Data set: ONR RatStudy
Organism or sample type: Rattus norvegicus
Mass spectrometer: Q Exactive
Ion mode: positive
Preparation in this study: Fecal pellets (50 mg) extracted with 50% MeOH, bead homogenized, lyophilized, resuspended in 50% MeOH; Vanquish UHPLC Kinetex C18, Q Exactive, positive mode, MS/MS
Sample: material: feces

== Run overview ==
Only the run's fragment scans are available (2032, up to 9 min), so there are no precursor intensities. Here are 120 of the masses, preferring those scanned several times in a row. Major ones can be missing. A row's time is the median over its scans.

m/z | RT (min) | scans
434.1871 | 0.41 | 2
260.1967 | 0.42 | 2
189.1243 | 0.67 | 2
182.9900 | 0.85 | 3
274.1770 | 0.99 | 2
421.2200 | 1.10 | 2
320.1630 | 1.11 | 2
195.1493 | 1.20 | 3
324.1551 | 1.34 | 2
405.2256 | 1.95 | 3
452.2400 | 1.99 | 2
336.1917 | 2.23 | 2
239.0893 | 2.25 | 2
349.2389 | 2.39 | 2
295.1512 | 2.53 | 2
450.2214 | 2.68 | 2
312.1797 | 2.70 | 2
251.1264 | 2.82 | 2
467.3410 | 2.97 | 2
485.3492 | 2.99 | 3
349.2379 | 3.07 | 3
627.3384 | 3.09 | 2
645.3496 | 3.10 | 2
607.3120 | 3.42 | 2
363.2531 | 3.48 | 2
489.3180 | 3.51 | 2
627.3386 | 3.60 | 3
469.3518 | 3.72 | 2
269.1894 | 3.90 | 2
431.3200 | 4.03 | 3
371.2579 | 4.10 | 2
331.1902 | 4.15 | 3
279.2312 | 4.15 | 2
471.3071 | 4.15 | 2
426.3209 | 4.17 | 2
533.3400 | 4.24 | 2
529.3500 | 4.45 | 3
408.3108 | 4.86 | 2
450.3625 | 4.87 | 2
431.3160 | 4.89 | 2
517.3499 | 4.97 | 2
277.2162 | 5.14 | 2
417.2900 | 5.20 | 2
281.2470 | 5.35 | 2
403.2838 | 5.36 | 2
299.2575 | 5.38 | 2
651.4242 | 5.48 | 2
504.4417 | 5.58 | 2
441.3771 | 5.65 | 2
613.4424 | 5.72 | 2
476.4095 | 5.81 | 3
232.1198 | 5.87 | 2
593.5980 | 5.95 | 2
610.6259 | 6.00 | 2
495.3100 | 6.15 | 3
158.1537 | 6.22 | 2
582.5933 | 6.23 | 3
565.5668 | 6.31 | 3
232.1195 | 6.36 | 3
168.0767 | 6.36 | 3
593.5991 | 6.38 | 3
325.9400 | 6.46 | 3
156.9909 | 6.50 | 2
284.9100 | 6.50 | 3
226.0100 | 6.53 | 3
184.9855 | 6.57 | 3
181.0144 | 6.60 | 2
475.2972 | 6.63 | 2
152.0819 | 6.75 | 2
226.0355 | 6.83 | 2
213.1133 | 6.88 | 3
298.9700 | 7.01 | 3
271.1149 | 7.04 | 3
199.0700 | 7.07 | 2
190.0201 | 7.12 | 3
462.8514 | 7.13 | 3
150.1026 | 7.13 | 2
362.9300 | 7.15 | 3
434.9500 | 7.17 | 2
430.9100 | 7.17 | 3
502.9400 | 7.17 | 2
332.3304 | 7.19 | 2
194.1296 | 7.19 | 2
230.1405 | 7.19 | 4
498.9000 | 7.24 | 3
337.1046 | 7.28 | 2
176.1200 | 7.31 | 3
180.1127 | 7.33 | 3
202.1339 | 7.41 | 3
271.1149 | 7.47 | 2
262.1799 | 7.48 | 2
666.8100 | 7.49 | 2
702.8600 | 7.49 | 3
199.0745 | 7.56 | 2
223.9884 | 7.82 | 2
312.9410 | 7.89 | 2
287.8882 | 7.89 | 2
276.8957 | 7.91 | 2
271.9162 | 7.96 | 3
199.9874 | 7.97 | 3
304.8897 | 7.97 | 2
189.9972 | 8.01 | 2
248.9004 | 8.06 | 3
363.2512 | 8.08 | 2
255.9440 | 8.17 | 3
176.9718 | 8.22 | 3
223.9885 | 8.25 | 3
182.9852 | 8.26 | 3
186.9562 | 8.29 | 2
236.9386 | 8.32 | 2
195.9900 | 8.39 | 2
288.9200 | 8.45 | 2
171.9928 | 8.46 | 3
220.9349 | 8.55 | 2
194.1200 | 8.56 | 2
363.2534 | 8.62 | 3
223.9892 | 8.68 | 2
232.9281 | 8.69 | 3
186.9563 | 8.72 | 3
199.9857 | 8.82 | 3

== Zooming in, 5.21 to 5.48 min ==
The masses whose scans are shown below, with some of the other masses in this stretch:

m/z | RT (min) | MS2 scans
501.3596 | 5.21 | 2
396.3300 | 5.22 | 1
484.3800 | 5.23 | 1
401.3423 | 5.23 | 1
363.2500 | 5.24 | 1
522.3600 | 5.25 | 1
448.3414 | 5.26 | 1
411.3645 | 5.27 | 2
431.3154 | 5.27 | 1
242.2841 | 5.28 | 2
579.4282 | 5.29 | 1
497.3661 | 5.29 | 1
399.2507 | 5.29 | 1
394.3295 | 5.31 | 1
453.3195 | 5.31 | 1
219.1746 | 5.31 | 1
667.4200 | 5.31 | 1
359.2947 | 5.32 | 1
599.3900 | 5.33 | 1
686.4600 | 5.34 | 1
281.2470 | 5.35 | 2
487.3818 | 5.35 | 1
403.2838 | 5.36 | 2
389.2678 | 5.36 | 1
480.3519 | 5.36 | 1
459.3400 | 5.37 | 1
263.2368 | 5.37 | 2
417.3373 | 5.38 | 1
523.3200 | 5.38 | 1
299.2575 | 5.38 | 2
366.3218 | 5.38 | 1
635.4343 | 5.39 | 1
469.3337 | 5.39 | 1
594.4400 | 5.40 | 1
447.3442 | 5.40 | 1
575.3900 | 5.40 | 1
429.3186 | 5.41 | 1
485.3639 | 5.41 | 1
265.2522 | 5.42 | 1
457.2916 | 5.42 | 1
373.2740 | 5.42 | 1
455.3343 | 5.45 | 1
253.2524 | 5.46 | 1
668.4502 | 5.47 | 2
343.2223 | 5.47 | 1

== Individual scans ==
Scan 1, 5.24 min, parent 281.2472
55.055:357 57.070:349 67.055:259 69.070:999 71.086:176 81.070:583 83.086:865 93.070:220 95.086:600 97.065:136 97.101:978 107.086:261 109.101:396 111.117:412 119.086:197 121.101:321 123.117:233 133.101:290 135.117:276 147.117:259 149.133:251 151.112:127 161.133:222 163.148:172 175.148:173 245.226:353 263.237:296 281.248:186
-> The ion is C18H33O2+. (p = 1.00).
Peaks:
- m/z 55.055 C4H7+
- m/z 57.070 C4H9+
- m/z 67.055 C5H7+
- m/z 69.070 C5H9+
- m/z 71.086 C5H11+
- m/z 81.070 C6H9+
- m/z 83.086 C6H11+
- m/z 93.070 C7H9+
- m/z 95.086 C7H11+
- m/z 97.065 C6H9O+
- m/z 97.101 C7H13+
- m/z 107.086 C8H11+
- m/z 109.101 C8H13+
- m/z 111.117 C8H15+
- m/z 119.086 C9H11+
- m/z 121.101 C9H13+
- m/z 123.117 C9H15+
- m/z 133.101 C10H13+
- m/z 135.117 C10H15+
- m/z 147.117 C11H15+
- m/z 149.133 C11H17+
- m/z 151.112 C10H15O+
- m/z 163.148 C12H19+
- m/z 245.226 C18H29+
- m/z 263.237 C18H31O+
- m/z 281.248 precursor

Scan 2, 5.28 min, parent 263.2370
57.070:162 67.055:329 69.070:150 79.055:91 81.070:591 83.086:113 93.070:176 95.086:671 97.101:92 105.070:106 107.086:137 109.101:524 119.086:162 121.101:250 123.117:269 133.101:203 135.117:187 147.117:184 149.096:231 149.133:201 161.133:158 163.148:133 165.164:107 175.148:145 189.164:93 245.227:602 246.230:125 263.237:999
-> The ion is C18H31O+. (p = 1.00). Class: Fatty Acyls.
Peaks:
- m/z 57.070 C4H9+
- m/z 67.055 C5H7+
- m/z 69.070 C5H9+
- m/z 79.055 C6H7+
- m/z 81.070 C6H9+
- m/z 83.086 C6H11+
- m/z 93.070 C7H9+
- m/z 95.086 C7H11+
- m/z 97.101 C7H13+
- m/z 105.070 C8H9+
- m/z 107.086 C8H11+
- m/z 109.101 C8H13+
- m/z 119.086 C9H11+
- m/z 121.101 C9H13+
- m/z 123.117 C9H15+
- m/z 133.101 C10H13+
- m/z 135.117 C10H15+
- m/z 147.117 C11H15+
- m/z 149.096 C10H13O+
- m/z 149.133 C11H17+
- m/z 161.133 C12H17+
- m/z 163.148 C12H19+
- m/z 165.164 C12H21+
- m/z 175.148 C13H19+
- m/z 189.164 C14H21+
- m/z 245.227 C18H29+
- m/z 263.237 precursor

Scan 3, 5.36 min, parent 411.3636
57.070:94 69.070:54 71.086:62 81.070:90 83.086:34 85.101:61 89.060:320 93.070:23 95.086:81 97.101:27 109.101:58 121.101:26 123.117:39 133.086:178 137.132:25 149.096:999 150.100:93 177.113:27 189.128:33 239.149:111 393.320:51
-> By mass alone: 109.101 C8H13+, 95.086 C7H11+, 89.060 C4H9O2+, 85.101 C6H13+, 81.070 C6H9+, 71.086 C5H11+, 69.070 C5H9+, 57.070 C4H9+.

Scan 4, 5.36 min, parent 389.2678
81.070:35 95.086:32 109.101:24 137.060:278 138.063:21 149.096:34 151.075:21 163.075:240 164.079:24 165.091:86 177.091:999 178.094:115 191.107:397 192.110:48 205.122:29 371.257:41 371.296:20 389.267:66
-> The ion is C24H37O4+. (p = 0.96).
Peaks:
- m/z 137.060 C8H9O2+
- m/z 163.075 C10H11O2+
- m/z 165.091 C10H13O2+
- m/z 177.091 C11H13O2+
- m/z 191.107 C12H15O2+
- m/z 371.257 C24H35O3+
- m/z 389.267 precursor

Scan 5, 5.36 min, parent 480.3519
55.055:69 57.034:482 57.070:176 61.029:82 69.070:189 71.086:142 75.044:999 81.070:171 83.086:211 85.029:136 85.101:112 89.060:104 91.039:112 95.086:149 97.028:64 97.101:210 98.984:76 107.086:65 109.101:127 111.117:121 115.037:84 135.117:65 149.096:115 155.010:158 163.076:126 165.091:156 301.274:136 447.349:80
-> Formula candidates: C24H50NO8+, score 0.67. If right, neutral C24H46O8, [M+NH4]+. Under C24H50NO8+: assigned product ions: 301.274 C18H37O3+, 165.091 C10H13O2+, 163.076 C10H11O2+, 149.096 C10H13O+, 135.117 C10H15+, 111.117 C8H15+, 109.101 C8H13+, 107.086 C8H11+, 97.101 C7H13+, 97.028 C5H5O2+, 95.086 C7H11+, 91.039 C3H7O3+, 89.060 C4H9O2+, 85.101 C6H13+, 85.029 C4H5O2+, 83.086 C6H11+, 81.070 C6H9+, 75.044 C3H7O2+, 71.086 C5H11+, 69.070 C5H9+, 61.029 C2H5O2+, 57.070 C4H9+, 57.034 C3H5O+, 55.055 C4H7+.

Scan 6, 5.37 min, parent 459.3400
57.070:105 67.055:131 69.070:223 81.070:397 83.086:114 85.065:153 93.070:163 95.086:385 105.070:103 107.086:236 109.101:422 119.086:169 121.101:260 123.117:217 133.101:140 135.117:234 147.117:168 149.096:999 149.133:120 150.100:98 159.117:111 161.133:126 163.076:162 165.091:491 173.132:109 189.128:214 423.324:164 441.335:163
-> By mass alone: 173.132 C13H17+, 161.133 C12H17+, 159.117 C12H15+, 149.133 C11H17+, 147.117 C11H15+, 135.117 C10H15+, 133.101 C10H13+, 123.117 C9H15+, 121.101 C9H13+, 119.086 C9H11+, 109.101 C8H13+, 107.086 C8H11+, 105.070 C8H9+, 95.086 C7H11+, 93.070 C7H9+, 83.086 C6H11+, 81.070 C6H9+, 69.070 C5H9+, 67.055 C5H7+, 57.070 C4H9+. Formula candidates: C24H47N2O6+, score 0.09.

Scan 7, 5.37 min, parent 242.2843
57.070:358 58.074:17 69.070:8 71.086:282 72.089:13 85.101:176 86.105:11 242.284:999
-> The ion is C16H36N+. (p = 1.00).
Peaks:
- m/z 57.070 C4H9+
- m/z 71.086 C5H11+
- m/z 85.101 C6H13+
- m/z 242.284 precursor

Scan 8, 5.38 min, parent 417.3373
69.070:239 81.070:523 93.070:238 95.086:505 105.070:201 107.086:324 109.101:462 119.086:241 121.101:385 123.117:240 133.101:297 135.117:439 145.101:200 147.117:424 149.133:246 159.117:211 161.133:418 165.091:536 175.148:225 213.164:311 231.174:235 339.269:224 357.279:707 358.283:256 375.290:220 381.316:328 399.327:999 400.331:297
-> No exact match. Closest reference: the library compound, CCOC(=O)CCC(C)C1CCC2C3CCC4CC(O)CCC4(C)C3CC(O)C12C ([M+H-H2O]+ 403.3207), shifted by +14.0157 (+CH2). That gives C27H45O3+. The link is tentative.
Peaks:
- m/z 69.070 C5H9+
- m/z 81.070 C6H9+
- m/z 93.070 C7H9+
- m/z 95.086 C7H11+
- m/z 105.070 C8H9+
- m/z 107.086 C8H11+
- m/z 109.101 C8H13+
- m/z 119.086 C9H11+
- m/z 121.101 C9H13+
- m/z 123.117 C9H15+
- m/z 133.101 C10H13+
- m/z 135.117 C10H15+
- m/z 145.101 C11H13+
- m/z 147.117 C11H15+
- m/z 149.133 C11H17+
- m/z 159.117 C12H15+
- m/z 161.133 C12H17+
- m/z 175.148 C13H19+
- m/z 339.269 C24H35O+
- m/z 357.279 C24H37O2+
- m/z 399.327 C27H43O2+

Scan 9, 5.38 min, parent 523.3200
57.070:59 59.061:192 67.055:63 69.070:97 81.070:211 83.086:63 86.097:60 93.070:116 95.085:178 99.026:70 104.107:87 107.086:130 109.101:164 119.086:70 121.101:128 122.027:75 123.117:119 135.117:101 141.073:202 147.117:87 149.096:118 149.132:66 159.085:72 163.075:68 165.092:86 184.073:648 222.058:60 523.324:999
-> By mass alone: 149.132 C11H17+, 147.117 C11H15+, 135.117 C10H15+, 123.117 C9H15+, 121.101 C9H13+, 119.086 C9H11+, 109.101 C8H13+, 107.086 C8H11+, 104.107 C5H14NO+, 95.085 C7H11+, 93.070 C7H9+, 86.097 C5H12N+, 83.086 C6H11+, 81.070 C6H9+, 69.070 C5H9+, 67.055 C5H7+, 59.061 C2H7N2+, 57.070 C4H9+. Formula candidates: C28H47N2O5S+, score 0.36.

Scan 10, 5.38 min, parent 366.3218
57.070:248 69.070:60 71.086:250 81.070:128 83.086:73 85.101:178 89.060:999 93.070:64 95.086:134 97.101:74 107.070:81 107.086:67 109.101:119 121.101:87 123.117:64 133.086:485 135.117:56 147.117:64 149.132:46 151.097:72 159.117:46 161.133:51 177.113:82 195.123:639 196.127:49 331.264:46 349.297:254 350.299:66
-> [M+NH4]+ of C19H40O5; a weak lead is 2-[2-[2-(2-undecoxyethoxy)ethoxy]ethoxy]ethanol, CCCCCCCCCCCOCCOCCOCCOCCO or something close to it. (p = 0.51).
Possible structures for C19H40O5 [M+NH4]+ (probability):
- 2-[2-[2-(2-undecoxyethoxy)ethoxy]ethoxy]ethanol, CCCCCCCCCCCOCCOCCOCCOCCO (0.26)
- none of these (0.74)
Peaks:
- m/z 57.070 C4H9+
- m/z 69.070 C5H9+
- m/z 71.086 C5H11+
- m/z 81.070 C6H9+
- m/z 83.086 C6H11+
- m/z 85.101 C6H13+
- m/z 93.070 C7H9+
- m/z 95.086 C7H11+
- m/z 97.101 C7H13+
- m/z 107.070 C4H11O3+
- m/z 107.086 C8H11+
- m/z 109.101 C8H13+
- m/z 121.101 C9H13+
- m/z 123.117 C9H15+
- m/z 135.117 C10H15+
- m/z 147.117 C11H15+
- m/z 149.132 C11H17+
- m/z 151.097 C6H15O4+
- m/z 159.117 C12H15+
- m/z 161.133 C12H17+
- m/z 195.123 C8H19O5+
- m/z 349.297 C19H41O5+

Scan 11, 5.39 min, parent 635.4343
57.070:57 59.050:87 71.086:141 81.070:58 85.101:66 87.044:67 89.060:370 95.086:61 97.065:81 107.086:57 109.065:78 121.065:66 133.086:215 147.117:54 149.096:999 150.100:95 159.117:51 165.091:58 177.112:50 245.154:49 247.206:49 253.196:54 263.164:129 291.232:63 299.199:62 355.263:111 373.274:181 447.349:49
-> Ion formula probably C31H64NaO11+. This ion alone may not settle the call. (p = 0.73).
Peaks:
- m/z 57.070 C4H9+
- m/z 59.050 C3H7O+
- m/z 71.086 C5H11+
- m/z 81.070 C6H9+
- m/z 85.101 C6H13+
- m/z 87.044 C4H7O2+
- m/z 89.060 C4H9O2+
- m/z 95.086 C7H11+
- m/z 97.065 C6H9O+
- m/z 107.086 C8H11+
- m/z 109.065 C7H9O+
- m/z 121.065 C8H9O+
- m/z 133.086 C6H13O3+
- m/z 147.117 C11H15+
- m/z 149.096 C10H13O+
- m/z 159.117 C12H15+
- m/z 165.091 C10H13O2+
- m/z 177.112 C8H17O4+
- m/z 245.154 C16H21O2+
- m/z 247.206 C17H27O+
- m/z 253.196 C19H25+
- m/z 263.164 C16H23O3+
- m/z 291.232 C19H31O2+
- m/z 447.349 C28H47O4+

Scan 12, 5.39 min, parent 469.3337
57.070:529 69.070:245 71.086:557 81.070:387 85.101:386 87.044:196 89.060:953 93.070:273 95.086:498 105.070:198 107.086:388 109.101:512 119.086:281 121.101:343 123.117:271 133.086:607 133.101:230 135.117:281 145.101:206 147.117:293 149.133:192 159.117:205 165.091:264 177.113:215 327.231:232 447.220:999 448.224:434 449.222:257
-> Ion formula probably C30H45O4+. A better scan would help confirm this. (p = 0.58).
Peaks:
- m/z 57.070 C4H9+
- m/z 69.070 C5H9+
- m/z 71.086 C5H11+
- m/z 81.070 C6H9+
- m/z 85.101 C6H13+
- m/z 87.044 C4H7O2+
- m/z 93.070 C7H9+
- m/z 95.086 C7H11+
- m/z 105.070 C8H9+
- m/z 107.086 C8H11+
- m/z 109.101 C8H13+
- m/z 119.086 C9H11+
- m/z 121.101 C9H13+
- m/z 123.117 C9H15+
- m/z 133.101 C10H13+
- m/z 135.117 C10H15+
- m/z 145.101 C11H13+
- m/z 147.117 C11H15+
- m/z 149.133 C11H17+
- m/z 159.117 C12H15+
- m/z 165.091 C10H13O2+
- m/z 327.231 C22H31O2+

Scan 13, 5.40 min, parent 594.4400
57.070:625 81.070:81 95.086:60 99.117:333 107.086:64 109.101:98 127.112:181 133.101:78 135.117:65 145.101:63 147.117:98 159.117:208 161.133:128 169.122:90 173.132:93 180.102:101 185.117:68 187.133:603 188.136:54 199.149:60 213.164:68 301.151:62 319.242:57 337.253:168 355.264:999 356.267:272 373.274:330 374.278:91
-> Ion formula probably C34H60NO7+. (p = 0.52).
Peaks:
- m/z 57.070 C4H9+
- m/z 81.070 C6H9+
- m/z 95.086 C7H11+
- m/z 99.117 C7H15+
- m/z 107.086 C8H11+
- m/z 109.101 C8H13+
- m/z 127.112 C8H15O+
- m/z 133.101 C10H13+
- m/z 135.117 C10H15+
- m/z 145.101 C11H13+
- m/z 147.117 C11H15+
- m/z 159.117 C12H15+
- m/z 161.133 C12H17+
- m/z 169.122 C10H17O2+
- m/z 173.132 C13H17+
- m/z 180.102 C10H14NO2+
- m/z 185.117 C10H17O3+
- m/z 187.133 C10H19O3+
- m/z 199.149 C15H19+
- m/z 213.164 C16H21+
- m/z 319.242 C24H31+
- m/z 373.274 C24H37O3+

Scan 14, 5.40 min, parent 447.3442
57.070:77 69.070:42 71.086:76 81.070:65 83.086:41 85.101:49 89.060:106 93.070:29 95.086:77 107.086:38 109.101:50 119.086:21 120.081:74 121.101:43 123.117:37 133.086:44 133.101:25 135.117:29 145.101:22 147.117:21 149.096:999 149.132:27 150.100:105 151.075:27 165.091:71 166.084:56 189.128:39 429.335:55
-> Ion formula probably C28H47O4+. A better scan would help confirm this. (p = 0.59).
Peaks:
- m/z 57.070 C4H9+
- m/z 69.070 C5H9+
- m/z 71.086 C5H11+
- m/z 81.070 C6H9+
- m/z 83.086 C6H11+
- m/z 85.101 C6H13+
- m/z 95.086 C7H11+
- m/z 109.101 C8H13+
- m/z 121.101 C9H13+
- m/z 149.096 C10H13O+
- m/z 165.091 C10H13O2+
- m/z 429.335 C28H45O3+

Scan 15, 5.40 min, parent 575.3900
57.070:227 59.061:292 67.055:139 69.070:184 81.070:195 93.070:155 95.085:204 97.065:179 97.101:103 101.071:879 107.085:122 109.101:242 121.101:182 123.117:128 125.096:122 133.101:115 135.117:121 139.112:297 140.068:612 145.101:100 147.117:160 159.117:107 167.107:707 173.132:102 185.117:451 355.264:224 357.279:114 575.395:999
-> By mass alone: 173.132 C13H17+, 159.117 C12H15+, 147.117 C11H15+, 145.101 C11H13+, 135.117 C10H15+, 133.101 C10H13+, 123.117 C9H15+, 121.101 C9H13+, 109.101 C8H13+, 107.085 C8H11+, 101.071 C4H9N2O+, 97.101 C7H13+, 95.085 C7H11+, 93.070 C7H9+, 81.070 C6H9+, 69.070 C5H9+, 67.055 C5H7+, 59.061 C2H7N2+, 57.070 C4H9+.

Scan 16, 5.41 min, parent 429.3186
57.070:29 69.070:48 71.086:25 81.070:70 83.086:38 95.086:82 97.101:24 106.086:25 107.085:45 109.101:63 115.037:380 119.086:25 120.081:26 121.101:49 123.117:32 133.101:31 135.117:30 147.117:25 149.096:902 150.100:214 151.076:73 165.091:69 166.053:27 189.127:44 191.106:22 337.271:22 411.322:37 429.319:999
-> By mass alone: 121.101 C9H13+, 109.101 C8H13+, 95.086 C7H11+, 81.070 C6H9+, 69.070 C5H9+.

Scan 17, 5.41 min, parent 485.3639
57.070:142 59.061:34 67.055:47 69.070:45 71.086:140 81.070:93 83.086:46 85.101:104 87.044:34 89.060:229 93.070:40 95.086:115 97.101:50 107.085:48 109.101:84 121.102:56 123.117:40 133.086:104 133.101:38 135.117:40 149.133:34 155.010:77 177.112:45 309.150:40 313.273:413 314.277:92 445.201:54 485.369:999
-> By mass alone: 149.133 C11H17+, 135.117 C10H15+, 133.101 C10H13+, 123.117 C9H15+, 121.102 C9H13+, 109.101 C8H13+, 107.085 C8H11+, 97.101 C7H13+, 95.086 C7H11+, 93.070 C7H9+, 89.060 C4H9O2+, 87.044 C4H7O2+, 85.101 C6H13+, 83.086 C6H11+, 81.070 C6H9+, 71.086 C5H11+, 69.070 C5H9+, 67.055 C5H7+, 59.061 C2H7N2+, 57.070 C4H9+.

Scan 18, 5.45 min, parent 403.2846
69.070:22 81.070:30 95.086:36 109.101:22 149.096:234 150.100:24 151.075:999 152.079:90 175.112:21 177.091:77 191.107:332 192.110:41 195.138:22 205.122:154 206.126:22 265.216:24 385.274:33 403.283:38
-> The ion is C25H39O4+. (p = 1.00).
Peaks:
- m/z 149.096 C10H13O+
- m/z 151.075 C9H11O2+
- m/z 177.091 C11H13O2+
- m/z 191.107 C12H15O2+
- m/z 205.122 C13H17O2+
- m/z 403.283 precursor

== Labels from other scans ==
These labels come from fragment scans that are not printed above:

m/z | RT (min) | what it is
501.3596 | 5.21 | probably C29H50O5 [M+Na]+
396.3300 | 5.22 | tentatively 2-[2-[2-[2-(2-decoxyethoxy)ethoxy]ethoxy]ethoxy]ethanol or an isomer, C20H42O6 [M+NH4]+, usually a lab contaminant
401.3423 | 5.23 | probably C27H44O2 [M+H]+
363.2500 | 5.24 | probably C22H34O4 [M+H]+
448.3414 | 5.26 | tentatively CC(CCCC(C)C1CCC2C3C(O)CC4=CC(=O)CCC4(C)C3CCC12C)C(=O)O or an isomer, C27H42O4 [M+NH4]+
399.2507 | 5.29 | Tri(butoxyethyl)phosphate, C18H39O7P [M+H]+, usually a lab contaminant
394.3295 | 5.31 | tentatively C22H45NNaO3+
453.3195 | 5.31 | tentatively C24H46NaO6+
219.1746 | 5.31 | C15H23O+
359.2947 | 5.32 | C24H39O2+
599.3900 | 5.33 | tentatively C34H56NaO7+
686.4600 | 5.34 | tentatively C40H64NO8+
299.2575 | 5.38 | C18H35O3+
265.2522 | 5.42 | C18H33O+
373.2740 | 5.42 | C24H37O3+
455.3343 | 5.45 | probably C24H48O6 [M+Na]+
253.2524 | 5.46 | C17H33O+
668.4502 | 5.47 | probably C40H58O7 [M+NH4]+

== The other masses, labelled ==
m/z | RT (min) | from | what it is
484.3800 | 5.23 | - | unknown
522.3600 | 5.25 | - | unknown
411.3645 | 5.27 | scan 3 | unknown
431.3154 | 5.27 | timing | probably [M+H]+ of the molecule that gives 448.3414 (C27H42O4)
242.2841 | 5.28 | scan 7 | C16H36N+
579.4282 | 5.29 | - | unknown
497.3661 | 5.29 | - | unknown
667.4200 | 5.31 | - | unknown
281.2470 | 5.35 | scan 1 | C18H33O2+
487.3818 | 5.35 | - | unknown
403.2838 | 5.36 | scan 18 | C25H39O4+
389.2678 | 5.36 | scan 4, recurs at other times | C24H37O4+ (perhaps background, or a peak's tail)
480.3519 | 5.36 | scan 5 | unknown
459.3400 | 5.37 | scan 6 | unknown
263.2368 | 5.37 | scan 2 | C18H31O+
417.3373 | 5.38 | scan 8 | C27H45O3+
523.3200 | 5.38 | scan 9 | unknown
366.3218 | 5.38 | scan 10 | tentatively 2-[2-[2-(2-undecoxyethoxy)ethoxy]ethoxy]ethanol or an isomer, C19H40O5 [M+NH4]+, usually a lab contaminant
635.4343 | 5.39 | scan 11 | tentatively C31H64NaO11+
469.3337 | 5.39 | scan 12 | tentatively C30H45O4+
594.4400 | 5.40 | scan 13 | tentatively C34H60NO7+
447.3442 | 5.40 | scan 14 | tentatively C28H47O4+
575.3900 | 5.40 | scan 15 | unknown
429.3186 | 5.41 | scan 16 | unknown
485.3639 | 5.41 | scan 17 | unknown
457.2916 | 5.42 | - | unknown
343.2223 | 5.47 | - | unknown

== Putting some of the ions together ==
- At 5.26 min, 2 masses probably come from one molecule, tentatively CC(CCCC(C)C1CCC2C3C(O)CC4=CC(=O)CCC4(C)C3CCC12C)C(=O)O or an isomer (C27H42O4): 448.3414 [M+NH4]+ and 431.3154 [M+H]+.